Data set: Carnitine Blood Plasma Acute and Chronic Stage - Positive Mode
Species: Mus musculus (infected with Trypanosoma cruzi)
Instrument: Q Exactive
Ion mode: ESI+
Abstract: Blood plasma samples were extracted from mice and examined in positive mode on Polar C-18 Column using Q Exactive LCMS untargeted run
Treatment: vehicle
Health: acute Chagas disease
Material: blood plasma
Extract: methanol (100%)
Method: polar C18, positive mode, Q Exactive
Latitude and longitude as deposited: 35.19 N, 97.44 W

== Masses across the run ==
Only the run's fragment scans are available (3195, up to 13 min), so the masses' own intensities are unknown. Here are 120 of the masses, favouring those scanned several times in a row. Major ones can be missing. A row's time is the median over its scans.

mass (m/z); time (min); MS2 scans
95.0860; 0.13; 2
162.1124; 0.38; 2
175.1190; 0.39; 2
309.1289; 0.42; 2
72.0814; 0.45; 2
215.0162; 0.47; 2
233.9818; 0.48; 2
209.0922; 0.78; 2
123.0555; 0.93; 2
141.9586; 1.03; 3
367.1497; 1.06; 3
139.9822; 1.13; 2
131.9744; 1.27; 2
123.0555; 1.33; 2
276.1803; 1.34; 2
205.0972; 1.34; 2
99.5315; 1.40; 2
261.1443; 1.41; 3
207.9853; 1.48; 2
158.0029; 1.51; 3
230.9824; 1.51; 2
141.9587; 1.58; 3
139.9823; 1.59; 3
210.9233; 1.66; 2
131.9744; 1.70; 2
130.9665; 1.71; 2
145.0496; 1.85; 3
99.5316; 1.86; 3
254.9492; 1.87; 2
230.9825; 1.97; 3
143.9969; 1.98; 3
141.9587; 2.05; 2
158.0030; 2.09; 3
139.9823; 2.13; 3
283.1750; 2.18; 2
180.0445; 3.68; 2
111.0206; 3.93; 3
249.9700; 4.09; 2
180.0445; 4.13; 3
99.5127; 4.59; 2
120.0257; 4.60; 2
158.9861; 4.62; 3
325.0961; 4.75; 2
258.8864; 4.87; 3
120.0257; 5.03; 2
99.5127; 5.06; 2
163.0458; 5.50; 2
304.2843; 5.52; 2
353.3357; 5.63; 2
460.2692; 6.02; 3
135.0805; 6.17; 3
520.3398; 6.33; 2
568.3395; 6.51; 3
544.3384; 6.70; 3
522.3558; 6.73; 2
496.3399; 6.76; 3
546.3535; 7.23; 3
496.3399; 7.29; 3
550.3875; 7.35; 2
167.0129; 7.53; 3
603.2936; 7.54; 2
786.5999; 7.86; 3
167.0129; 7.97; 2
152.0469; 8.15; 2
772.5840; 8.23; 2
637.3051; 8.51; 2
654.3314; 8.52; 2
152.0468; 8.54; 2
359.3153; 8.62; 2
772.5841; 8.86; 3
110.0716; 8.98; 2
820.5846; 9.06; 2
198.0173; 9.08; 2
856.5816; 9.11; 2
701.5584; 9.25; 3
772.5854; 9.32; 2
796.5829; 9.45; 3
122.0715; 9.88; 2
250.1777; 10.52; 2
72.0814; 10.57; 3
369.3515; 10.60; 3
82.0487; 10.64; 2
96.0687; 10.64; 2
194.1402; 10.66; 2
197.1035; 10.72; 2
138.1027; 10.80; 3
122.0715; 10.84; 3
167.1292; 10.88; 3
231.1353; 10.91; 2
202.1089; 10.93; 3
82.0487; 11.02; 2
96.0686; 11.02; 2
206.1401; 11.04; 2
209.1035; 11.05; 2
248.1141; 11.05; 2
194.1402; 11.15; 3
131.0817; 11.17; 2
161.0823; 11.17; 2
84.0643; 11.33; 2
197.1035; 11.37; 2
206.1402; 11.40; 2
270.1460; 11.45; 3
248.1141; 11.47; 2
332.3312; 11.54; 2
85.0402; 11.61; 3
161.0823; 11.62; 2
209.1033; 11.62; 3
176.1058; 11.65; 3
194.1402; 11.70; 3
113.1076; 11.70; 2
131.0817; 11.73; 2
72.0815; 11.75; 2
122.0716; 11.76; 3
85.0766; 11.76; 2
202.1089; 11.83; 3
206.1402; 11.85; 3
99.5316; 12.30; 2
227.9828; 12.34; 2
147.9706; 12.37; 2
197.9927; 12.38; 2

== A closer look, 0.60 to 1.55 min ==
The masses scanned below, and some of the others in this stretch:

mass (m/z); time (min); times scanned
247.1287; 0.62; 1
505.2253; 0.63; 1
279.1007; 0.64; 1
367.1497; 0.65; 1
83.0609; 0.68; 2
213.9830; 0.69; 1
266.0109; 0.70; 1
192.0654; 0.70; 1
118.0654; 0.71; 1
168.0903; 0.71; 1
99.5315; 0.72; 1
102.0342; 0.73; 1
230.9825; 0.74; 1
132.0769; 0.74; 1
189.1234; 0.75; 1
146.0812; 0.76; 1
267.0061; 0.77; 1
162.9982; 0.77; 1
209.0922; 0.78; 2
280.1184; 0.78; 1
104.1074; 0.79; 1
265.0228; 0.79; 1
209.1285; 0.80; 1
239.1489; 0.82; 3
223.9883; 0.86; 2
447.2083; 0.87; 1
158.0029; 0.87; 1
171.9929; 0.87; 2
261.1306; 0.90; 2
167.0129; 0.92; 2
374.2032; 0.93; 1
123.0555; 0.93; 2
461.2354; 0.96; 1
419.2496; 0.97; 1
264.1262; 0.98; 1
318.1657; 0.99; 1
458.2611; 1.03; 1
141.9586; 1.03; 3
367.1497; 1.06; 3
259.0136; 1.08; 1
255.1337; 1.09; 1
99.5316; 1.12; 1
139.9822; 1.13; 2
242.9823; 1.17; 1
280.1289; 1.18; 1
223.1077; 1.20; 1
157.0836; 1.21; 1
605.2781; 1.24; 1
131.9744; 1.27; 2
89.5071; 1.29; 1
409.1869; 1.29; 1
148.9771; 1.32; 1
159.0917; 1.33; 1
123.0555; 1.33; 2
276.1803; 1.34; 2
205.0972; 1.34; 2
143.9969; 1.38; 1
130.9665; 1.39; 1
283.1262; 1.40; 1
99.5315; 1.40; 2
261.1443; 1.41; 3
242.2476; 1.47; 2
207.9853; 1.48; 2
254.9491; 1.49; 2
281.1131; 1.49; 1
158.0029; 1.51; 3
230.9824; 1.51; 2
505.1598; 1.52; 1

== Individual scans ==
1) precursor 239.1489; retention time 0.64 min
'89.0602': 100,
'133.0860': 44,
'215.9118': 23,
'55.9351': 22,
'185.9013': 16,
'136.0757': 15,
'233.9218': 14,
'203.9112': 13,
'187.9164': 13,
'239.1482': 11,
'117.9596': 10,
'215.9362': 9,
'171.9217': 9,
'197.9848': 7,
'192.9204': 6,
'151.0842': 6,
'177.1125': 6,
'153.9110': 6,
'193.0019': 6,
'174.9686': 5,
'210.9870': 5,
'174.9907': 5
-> [M+H]+ of C10H22O6; a weak lead is pentaethylene glycol, OCCOCCOCCOCCOCCO or something close to it. This scan alone may not settle the call. Confidence 0.55.
Peak assignments: 89.0602 C4H9O2+ | 133.0860 C6H13O3+ | 177.1125 C8H17O4+ loss of C2H6O2 | 239.1482 precursor
Chance of each structure for C10H22O6 [M+H]+: pentaethylene glycol, OCCOCCOCCOCCOCCO (42%) | 4-[2-[2-(2-hydroxyethoxy)ethoxy]ethoxy]butane-1,3-diol, OCCOCCOCCOCC(O)CCO (3%) | other (55%)

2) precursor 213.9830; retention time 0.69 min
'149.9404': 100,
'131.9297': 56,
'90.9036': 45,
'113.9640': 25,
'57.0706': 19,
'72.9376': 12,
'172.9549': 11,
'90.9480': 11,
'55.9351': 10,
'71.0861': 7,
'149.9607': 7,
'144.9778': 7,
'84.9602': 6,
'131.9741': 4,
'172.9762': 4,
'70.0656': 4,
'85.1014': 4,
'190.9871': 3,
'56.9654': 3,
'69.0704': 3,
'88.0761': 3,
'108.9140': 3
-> Likely inorganic or metal-containing ion. Confidence 0.80.

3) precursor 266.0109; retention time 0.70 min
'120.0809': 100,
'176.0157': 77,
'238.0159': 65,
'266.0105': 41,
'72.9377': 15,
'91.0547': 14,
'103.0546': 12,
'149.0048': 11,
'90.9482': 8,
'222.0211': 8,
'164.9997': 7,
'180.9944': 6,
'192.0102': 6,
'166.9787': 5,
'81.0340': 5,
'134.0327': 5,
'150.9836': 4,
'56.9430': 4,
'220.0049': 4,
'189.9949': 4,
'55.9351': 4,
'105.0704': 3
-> Likely iron adduct ion: FeC10H12NO4+. Confidence 0.74.

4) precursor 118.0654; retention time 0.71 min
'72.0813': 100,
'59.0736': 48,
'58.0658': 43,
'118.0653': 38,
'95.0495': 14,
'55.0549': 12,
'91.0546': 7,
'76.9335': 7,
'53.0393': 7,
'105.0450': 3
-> The ion is C8H8N+.

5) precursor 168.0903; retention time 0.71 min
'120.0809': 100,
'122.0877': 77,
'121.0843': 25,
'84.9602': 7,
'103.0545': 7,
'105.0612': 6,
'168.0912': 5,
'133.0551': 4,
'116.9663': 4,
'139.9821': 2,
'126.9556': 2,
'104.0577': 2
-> Fragments with one fitting formula: 120.0809 C8H10N+, 103.0545 C8H7+. Commonly read as 120.0809 (phenylalanine immonium), though other structures fit.

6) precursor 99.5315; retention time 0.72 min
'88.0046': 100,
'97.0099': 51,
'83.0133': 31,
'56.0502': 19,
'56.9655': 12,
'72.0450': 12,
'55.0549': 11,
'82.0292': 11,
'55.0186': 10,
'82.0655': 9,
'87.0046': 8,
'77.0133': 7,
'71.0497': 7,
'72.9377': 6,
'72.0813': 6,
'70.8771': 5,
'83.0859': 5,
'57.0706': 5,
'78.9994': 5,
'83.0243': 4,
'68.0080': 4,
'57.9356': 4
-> Not annotated.

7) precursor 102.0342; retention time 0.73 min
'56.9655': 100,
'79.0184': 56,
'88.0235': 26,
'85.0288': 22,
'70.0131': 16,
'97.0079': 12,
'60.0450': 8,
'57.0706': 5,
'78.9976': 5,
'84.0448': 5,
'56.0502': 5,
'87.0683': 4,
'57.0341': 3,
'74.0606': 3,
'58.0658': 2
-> Unknown.

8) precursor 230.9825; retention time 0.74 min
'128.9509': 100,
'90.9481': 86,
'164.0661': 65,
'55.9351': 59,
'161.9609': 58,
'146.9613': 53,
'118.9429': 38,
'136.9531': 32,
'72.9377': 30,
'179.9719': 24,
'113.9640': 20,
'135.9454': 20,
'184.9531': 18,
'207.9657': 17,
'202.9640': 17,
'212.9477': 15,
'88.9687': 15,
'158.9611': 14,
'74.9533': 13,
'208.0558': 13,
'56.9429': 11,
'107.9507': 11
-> Likely inorganic or metal-containing ion. Confidence 0.80.

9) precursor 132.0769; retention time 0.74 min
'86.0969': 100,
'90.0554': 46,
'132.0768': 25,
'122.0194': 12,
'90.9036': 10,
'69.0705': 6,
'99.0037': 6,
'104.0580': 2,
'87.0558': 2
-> The ion is C4H10N3O2+. Some main peaks are unassigned, so the spectrum may be mixed.

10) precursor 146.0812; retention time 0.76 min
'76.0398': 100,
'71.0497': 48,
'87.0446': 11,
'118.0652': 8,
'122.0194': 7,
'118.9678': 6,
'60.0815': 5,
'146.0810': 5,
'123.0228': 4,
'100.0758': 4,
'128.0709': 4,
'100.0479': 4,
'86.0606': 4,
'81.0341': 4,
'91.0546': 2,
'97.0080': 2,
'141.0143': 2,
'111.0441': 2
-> Tentatively N-Isobutyrylglycine, CC(C)C(=O)NCC(=O)O (C6H11NO3, [M+H]+). Confidence 0.65. Likely class: Carboxylic acids and derivatives.
Peak assignments: 60.0815 C3H10N+ loss of C3H2O3 | 71.0497 C4H7O+ loss of C2H5NO2 | 76.0398 C2H6NO2+ loss of C4H6O | 87.0446 C4H7O2+ loss of C2H5NO | 100.0758 C5H10NO+ loss of CH2O2 | 146.0810 precursor
Chance of each structure for C6H11NO3 [M+H]+: N-Isobutyrylglycine, CC(C)C(=O)NCC(=O)O (65%) | N-butyrylglycine, CCCC(=O)NCC(=O)O (11%) | other (24%)

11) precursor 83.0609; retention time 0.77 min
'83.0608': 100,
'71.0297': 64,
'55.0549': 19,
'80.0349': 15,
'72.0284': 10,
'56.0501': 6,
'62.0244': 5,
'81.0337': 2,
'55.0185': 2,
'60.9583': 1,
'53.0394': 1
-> Likely formula C4H6N2 ([M+H]+, ion C4H7N2+).

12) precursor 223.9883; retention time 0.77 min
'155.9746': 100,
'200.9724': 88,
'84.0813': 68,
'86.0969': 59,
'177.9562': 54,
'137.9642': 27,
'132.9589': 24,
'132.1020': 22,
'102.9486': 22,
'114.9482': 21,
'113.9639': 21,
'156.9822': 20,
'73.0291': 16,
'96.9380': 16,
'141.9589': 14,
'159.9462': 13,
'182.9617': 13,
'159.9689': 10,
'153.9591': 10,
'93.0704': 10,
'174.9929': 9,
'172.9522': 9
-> Likely inorganic or metal-containing ion. Confidence 0.80.

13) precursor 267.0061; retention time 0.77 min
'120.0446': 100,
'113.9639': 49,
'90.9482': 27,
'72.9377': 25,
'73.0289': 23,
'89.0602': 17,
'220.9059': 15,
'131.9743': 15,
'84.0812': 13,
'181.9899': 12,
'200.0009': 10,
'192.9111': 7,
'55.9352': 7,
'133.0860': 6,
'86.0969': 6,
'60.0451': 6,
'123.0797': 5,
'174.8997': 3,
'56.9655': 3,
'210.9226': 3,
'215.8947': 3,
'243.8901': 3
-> Likely iron adduct ion: FeC6H14N3O3Cl+. Confidence 0.70.

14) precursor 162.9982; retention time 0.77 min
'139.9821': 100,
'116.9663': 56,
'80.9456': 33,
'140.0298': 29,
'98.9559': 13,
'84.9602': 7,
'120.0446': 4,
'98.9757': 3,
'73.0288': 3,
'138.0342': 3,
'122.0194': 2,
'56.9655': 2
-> Likely inorganic or metal-containing ion. This scan alone may not settle the call. Confidence 0.78.

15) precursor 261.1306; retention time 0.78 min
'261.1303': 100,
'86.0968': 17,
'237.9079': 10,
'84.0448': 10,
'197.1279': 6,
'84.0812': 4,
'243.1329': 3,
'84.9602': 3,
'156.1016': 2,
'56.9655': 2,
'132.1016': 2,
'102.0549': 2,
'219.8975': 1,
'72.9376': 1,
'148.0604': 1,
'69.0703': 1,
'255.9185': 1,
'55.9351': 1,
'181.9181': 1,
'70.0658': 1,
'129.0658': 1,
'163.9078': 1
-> Fragments with one fitting formula: 102.0549 C4H8NO2+, 69.0703 C5H9+.

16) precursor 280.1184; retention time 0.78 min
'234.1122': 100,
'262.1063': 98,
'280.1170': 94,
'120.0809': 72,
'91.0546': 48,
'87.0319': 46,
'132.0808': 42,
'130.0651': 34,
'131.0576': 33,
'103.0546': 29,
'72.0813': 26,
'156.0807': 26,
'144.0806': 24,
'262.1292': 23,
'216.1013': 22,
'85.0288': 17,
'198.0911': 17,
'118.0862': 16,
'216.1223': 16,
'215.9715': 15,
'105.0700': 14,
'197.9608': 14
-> Fragments with one fitting formula: 156.0807 C11H10N+, 144.0806 C10H10N+, 132.0808 C9H10N+, 130.0651 C9H8N+, 120.0809 C8H10N+, 118.0862 C5H12NO2+, 105.0700 C8H9+, 103.0546 C8H7+, 91.0546 C7H7+, 85.0288 C4H5O2+, 72.0813 C4H10N+. Commonly read as 130.0651 (indole methylene), 120.0809 (phenylalanine immonium), 91.0546 (benzyl or tropylium), though other structures fit.

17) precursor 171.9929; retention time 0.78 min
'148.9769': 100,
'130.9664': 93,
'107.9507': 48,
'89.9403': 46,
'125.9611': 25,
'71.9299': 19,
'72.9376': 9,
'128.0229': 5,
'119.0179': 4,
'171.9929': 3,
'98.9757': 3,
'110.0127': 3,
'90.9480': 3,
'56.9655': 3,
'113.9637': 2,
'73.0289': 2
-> Likely inorganic or metal-containing ion. Confidence 0.80.

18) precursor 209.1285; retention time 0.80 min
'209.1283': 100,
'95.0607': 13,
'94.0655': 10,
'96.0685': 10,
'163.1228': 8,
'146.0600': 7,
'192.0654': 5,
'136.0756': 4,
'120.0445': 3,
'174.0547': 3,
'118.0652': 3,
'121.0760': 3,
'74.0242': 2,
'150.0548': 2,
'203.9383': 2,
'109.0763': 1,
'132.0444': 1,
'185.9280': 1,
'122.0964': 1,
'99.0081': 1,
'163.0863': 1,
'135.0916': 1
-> The ion is C11H17N2O2+. Confidence 1.00.
Peak assignments: 74.0242 C2H4NO2+ | 94.0655 C6H8N+ | 95.0607 C5H7N2+ | 109.0763 C6H9N2+ | 118.0652 C8H8N+ loss of C3H9NO2 | 120.0445 C7H6NO+ loss of C4H11NO | 121.0760 C7H9N2+ loss of C4H8O2 | 122.0964 C8H12N+ loss of C3H5NO2 | 132.0444 C8H6NO+ | 135.0916 C8H11N2+ loss of C3H6O2 | 136.0756 C8H10NO+ loss of C3H7NO | 146.0600 C9H8NO+ | 150.0548 C8H8NO2+ loss of C3H9N | 163.0863 C9H11N2O+ loss of C2H6O | 163.1228 C10H15N2+ loss of CH2O2 | 209.1283 precursor

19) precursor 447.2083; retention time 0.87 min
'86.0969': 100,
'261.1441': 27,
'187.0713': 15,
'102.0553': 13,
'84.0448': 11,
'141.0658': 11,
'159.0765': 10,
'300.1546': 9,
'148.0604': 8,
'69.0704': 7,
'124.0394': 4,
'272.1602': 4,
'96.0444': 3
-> Tentative composition C18H31N4O9+. Confidence 0.78.
Peak assignments: 69.0704 C5H9+ | 84.0448 C4H6NO+ | 86.0969 C5H12N+ | 102.0553 C4H8NO2+ | 124.0394 C6H6NO2+ | 141.0658 C6H9N2O2+ | 148.0604 C5H10NO4+ | 159.0765 C6H11N2O3+ | 187.0713 C7H11N2O4+ | 261.1441 C11H21N2O5+ | 272.1602 C12H22N3O4+

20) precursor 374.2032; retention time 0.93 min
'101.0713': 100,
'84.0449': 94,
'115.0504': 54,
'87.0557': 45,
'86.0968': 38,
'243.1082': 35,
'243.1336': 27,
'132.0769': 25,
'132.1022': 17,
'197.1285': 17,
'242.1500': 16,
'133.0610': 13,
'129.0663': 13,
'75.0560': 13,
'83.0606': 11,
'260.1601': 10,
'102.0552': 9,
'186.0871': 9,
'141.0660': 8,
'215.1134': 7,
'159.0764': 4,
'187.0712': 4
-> Likely formula C15H27N5O6 ([M+H]+, ion C15H28N5O6+). Confidence 0.99.
Peak assignments: 75.0560 C2H7N2O+ | 83.0606 C4H7N2+ | 84.0449 C4H6NO+ | 86.0968 C5H12N+ | 87.0557 C3H7N2O+ | 101.0713 C4H9N2O+ | 102.0552 C4H8NO2+ | 115.0504 C4H7N2O2+ | 129.0663 C5H9N2O2+ | 132.0769 C4H10N3O2+ | 132.1022 C6H14NO2+ | 133.0610 C4H9N2O3+ | 141.0660 C6H9N2O2+ | 159.0764 C6H11N2O3+ | 186.0871 C7H12N3O3+ | 187.0712 C7H11N2O4+ | 197.1285 C10H17N2O2+ | 215.1134 C8H15N4O3+ | 242.1500 C11H20N3O3+ | 260.1601 C11H22N3O4+

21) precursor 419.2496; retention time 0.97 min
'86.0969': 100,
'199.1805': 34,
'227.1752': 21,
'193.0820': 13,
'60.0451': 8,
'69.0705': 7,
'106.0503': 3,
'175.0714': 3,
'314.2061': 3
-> Likely formula C18H34N4O7 ([M+H]+, ion C18H35N4O7+). Confidence 0.97. Likely class: Polypeptides.
Peak assignments: 60.0451 C2H6NO+ | 69.0705 C5H9+ | 86.0969 C5H12N+ | 193.0820 C6H13N2O5+ | 199.1805 C11H23N2O+ | 227.1752 C12H23N2O2+

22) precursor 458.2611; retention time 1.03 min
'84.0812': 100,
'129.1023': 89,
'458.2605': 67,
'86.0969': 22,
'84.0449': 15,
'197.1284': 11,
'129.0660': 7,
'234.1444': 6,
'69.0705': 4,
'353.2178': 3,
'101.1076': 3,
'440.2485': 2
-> Tentative composition C20H36N5O7+. Confidence 0.76.
Peak assignments: 84.0449 C4H6NO+ | 84.0812 C5H10N+ | 86.0969 C5H12N+ | 129.0660 C5H9N2O2+ | 129.1023 C6H13N2O+ | 197.1284 C10H17N2O2+ | 234.1444 C9H20N3O4+ | 458.2605 precursor

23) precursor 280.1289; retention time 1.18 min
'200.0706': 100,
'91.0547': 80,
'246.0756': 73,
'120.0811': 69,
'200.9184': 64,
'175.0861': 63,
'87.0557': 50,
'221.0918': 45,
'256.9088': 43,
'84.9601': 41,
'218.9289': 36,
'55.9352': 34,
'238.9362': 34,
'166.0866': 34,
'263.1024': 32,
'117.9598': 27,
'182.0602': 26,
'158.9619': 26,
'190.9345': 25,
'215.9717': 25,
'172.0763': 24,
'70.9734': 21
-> [M+H]+ of C13H17N3O4; a weak lead is asparaginyl-phenylalanine, NC(=O)CC(N)C(=O)NC(Cc1ccccc1)C(=O)O or something close to it. Confidence 0.61. Likely class: Carboxylic acids and derivatives.
Peak assignments: 87.0557 C3H7N2O+ | 91.0547 C7H7+ | 120.0811 C8H10N+ | 166.0866 C9H12NO2+ | 172.0763 C11H10NO+ | 175.0861 C10H11N2O+ | 182.0602 C12H8NO+ | 200.0706 C12H10NO2+ | 221.0918 C11H13N2O3+ loss of C2H5NO | 263.1024 C13H15N2O4+ loss of NH3
Chance of each structure for C13H17N3O4 [M+H]+: asparaginyl-phenylalanine, NC(=O)CC(N)C(=O)NC(Cc1ccccc1)C(=O)O (46%) | other (54%)

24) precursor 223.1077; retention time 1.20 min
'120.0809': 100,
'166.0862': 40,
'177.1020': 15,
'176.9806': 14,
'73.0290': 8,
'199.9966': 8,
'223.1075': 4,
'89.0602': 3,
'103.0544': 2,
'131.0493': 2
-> [M+H]+ of C11H14N2O3. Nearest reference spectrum Glycyl-L-phenylalanine, NCC(=O)NC(Cc1ccccc1)C(=O)O; the fit is partial, so an isomer is as likely. (Organic acids and derivatives / Carboxylic acids and derivatives).
Peak assignments: 103.0544 C8H7+ | 120.0809 C8H10N+ | 131.0493 C9H7O+ loss of C2H8N2O2 | 166.0862 C9H12NO2+ loss of C2H3NO | 177.1020 C10H13N2O+ loss of CH2O2 | 223.1075 precursor

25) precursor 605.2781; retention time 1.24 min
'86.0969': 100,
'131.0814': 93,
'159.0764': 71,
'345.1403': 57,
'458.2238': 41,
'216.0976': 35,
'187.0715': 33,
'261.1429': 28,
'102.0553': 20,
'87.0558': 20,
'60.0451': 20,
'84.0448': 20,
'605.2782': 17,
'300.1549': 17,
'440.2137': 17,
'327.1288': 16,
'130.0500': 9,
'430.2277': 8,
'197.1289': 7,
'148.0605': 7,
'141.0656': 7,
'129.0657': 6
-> Candidate ion formulas, none certain: C24H41N6O12+, score 0.10. Fragments with one fitting formula: 159.0764 C6H11N2O3+, 141.0656 C6H9N2O2+, 131.0814 C5H11N2O2+, 130.0500 C5H8NO3+, 129.0657 C5H9N2O2+, 102.0553 C4H8NO2+, 87.0558 C3H7N2O+, 86.0969 C5H12N+, 84.0448 C4H6NO+, 60.0451 C2H6NO+. Commonly read as 86.0969 (leucine or isoleucine immonium), 84.0448 (glutamate or glutamine fragment), though other structures fit.

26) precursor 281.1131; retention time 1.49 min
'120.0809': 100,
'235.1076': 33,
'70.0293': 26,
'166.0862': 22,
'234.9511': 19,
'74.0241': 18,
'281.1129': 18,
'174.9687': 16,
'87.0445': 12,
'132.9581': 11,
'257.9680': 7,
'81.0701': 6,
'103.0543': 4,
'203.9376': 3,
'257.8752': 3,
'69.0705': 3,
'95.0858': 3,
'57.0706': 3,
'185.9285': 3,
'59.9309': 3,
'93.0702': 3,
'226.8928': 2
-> Tentatively beta-aspartyl-phenylalanine, NC(CC(=O)NC(Cc1ccccc1)C(=O)O)C(=O)O (C13H16N2O5, [M+H]+). Confidence 0.56.
Peak assignments: 70.0293 C3H4NO+ | 74.0241 C2H4NO2+ | 81.0701 C6H9+ | 87.0445 C4H7O2+ | 120.0809 C8H10N+ | 166.0862 C9H12NO2+ | 235.1076 C12H15N2O3+ loss of CH2O2 | 281.1129 precursor
Chance of each structure for C13H16N2O5 [M+H]+: beta-aspartyl-phenylalanine, NC(CC(=O)NC(Cc1ccccc1)C(=O)O)C(=O)O (56%) | Asp-Phe, NC(CC(=O)O)C(=O)NC(Cc1ccccc1)C(=O)O (5%) | other (39%)

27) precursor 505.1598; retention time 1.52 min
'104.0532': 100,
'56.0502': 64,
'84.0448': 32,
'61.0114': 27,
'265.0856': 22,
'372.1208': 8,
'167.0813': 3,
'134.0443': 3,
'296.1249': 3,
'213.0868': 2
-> Fragments with one fitting formula: 84.0448 C4H6NO+, 56.0502 C3H6N+. Commonly read as 84.0448 (glutamate or glutamine fragment), though other structures fit.

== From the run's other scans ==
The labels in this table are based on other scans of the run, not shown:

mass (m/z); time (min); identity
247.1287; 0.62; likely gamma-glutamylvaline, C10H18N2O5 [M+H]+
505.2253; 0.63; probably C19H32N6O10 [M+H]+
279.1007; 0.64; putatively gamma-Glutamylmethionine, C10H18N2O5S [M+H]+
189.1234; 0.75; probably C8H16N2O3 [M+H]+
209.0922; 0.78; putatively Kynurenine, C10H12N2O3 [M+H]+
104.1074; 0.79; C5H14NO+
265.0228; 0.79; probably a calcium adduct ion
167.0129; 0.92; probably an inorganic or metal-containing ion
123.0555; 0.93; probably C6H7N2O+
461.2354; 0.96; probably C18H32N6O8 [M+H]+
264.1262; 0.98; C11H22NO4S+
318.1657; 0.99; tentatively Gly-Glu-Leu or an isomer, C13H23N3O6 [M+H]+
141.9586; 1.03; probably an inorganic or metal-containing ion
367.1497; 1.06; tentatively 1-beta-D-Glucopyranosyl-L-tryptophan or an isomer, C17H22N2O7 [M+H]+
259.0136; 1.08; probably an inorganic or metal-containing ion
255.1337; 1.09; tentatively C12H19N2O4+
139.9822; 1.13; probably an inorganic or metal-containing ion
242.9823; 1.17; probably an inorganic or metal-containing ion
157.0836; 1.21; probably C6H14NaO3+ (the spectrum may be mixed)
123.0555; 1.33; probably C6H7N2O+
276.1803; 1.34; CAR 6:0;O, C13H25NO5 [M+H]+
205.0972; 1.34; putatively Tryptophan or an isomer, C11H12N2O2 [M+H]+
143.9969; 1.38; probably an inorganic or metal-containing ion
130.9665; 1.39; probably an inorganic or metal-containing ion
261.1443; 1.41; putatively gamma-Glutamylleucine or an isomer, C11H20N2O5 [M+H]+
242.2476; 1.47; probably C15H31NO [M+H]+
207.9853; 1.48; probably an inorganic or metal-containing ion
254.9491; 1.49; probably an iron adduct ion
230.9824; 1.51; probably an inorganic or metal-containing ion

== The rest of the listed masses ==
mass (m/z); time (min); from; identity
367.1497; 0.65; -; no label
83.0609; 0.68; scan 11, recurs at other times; probably C4H6N2 [M+H]+ (perhaps background, or a peak's tail)
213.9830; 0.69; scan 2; probably an inorganic or metal-containing ion
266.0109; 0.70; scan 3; probably an iron adduct ion
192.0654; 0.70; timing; probably [M+H-NH3]+ of the molecule that gives 209.0922 (putatively Kynurenine)
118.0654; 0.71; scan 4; probably C8H8N+
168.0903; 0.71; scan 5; no label
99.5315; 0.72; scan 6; no label
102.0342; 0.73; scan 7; no label
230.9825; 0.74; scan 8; probably an inorganic or metal-containing ion
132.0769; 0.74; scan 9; probably C4H10N3O2+ (the spectrum may be mixed)
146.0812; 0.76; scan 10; tentatively N-Isobutyrylglycine, C6H11NO3 [M+H]+
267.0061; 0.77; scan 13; probably an iron adduct ion
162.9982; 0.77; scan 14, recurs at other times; probably an inorganic or metal-containing ion (perhaps background, or a peak's tail)
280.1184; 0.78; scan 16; no label
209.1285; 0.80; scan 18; C11H17N2O2+
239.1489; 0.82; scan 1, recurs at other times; tentatively pentaethylene glycol or an isomer, C10H22O6 [M+H]+, usually a lab contaminant (perhaps background, or a peak's tail)
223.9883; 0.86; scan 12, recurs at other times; probably an inorganic or metal-containing ion (perhaps background, or a peak's tail)
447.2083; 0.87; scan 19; tentatively C18H31N4O9+
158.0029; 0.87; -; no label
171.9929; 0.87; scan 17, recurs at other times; probably an inorganic or metal-containing ion (perhaps background, or a peak's tail)
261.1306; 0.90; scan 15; no label
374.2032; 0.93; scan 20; probably C15H27N5O6 [M+H]+
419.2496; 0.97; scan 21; probably C18H34N4O7 [M+H]+
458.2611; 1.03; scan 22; tentatively C20H36N5O7+
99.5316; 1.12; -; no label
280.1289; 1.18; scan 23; tentatively asparaginyl-phenylalanine or an isomer, C13H17N3O4 [M+H]+
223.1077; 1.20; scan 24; tentatively Glycyl-L-phenylalanine or an isomer, C11H14N2O3 [M+H]+
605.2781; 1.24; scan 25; no label
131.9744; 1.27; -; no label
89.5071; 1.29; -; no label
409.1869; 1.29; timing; probably [2M+H]+ of the molecule that gives 205.0972 (putatively Tryptophan or an isomer)
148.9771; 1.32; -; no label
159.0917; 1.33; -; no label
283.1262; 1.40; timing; probably [M+Na]+ of the molecule that gives 261.1443 (putatively gamma-Glutamylleucine or an isomer)
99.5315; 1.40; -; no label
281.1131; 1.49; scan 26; tentatively beta-aspartyl-phenylalanine, C13H16N2O5 [M+H]+
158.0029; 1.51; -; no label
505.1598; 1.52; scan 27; no label

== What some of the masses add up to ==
- At 0.78 min, 2 masses probably come from one molecule, putatively Kynurenine (C10H12N2O3): 209.0922 [M+H]+ and 192.0654 [M+H-NH3]+.
- At 1.34 min, 2 masses probably come from one molecule, putatively Tryptophan or an isomer (C11H12N2O2): 205.0972 [M+H]+ and 409.1869 [2M+H]+.
- At 1.41 min, 2 masses probably come from one molecule, putatively gamma-Glutamylleucine or an isomer (C11H20N2O5): 261.1443 [M+H]+ and 283.1262 [M+Na]+.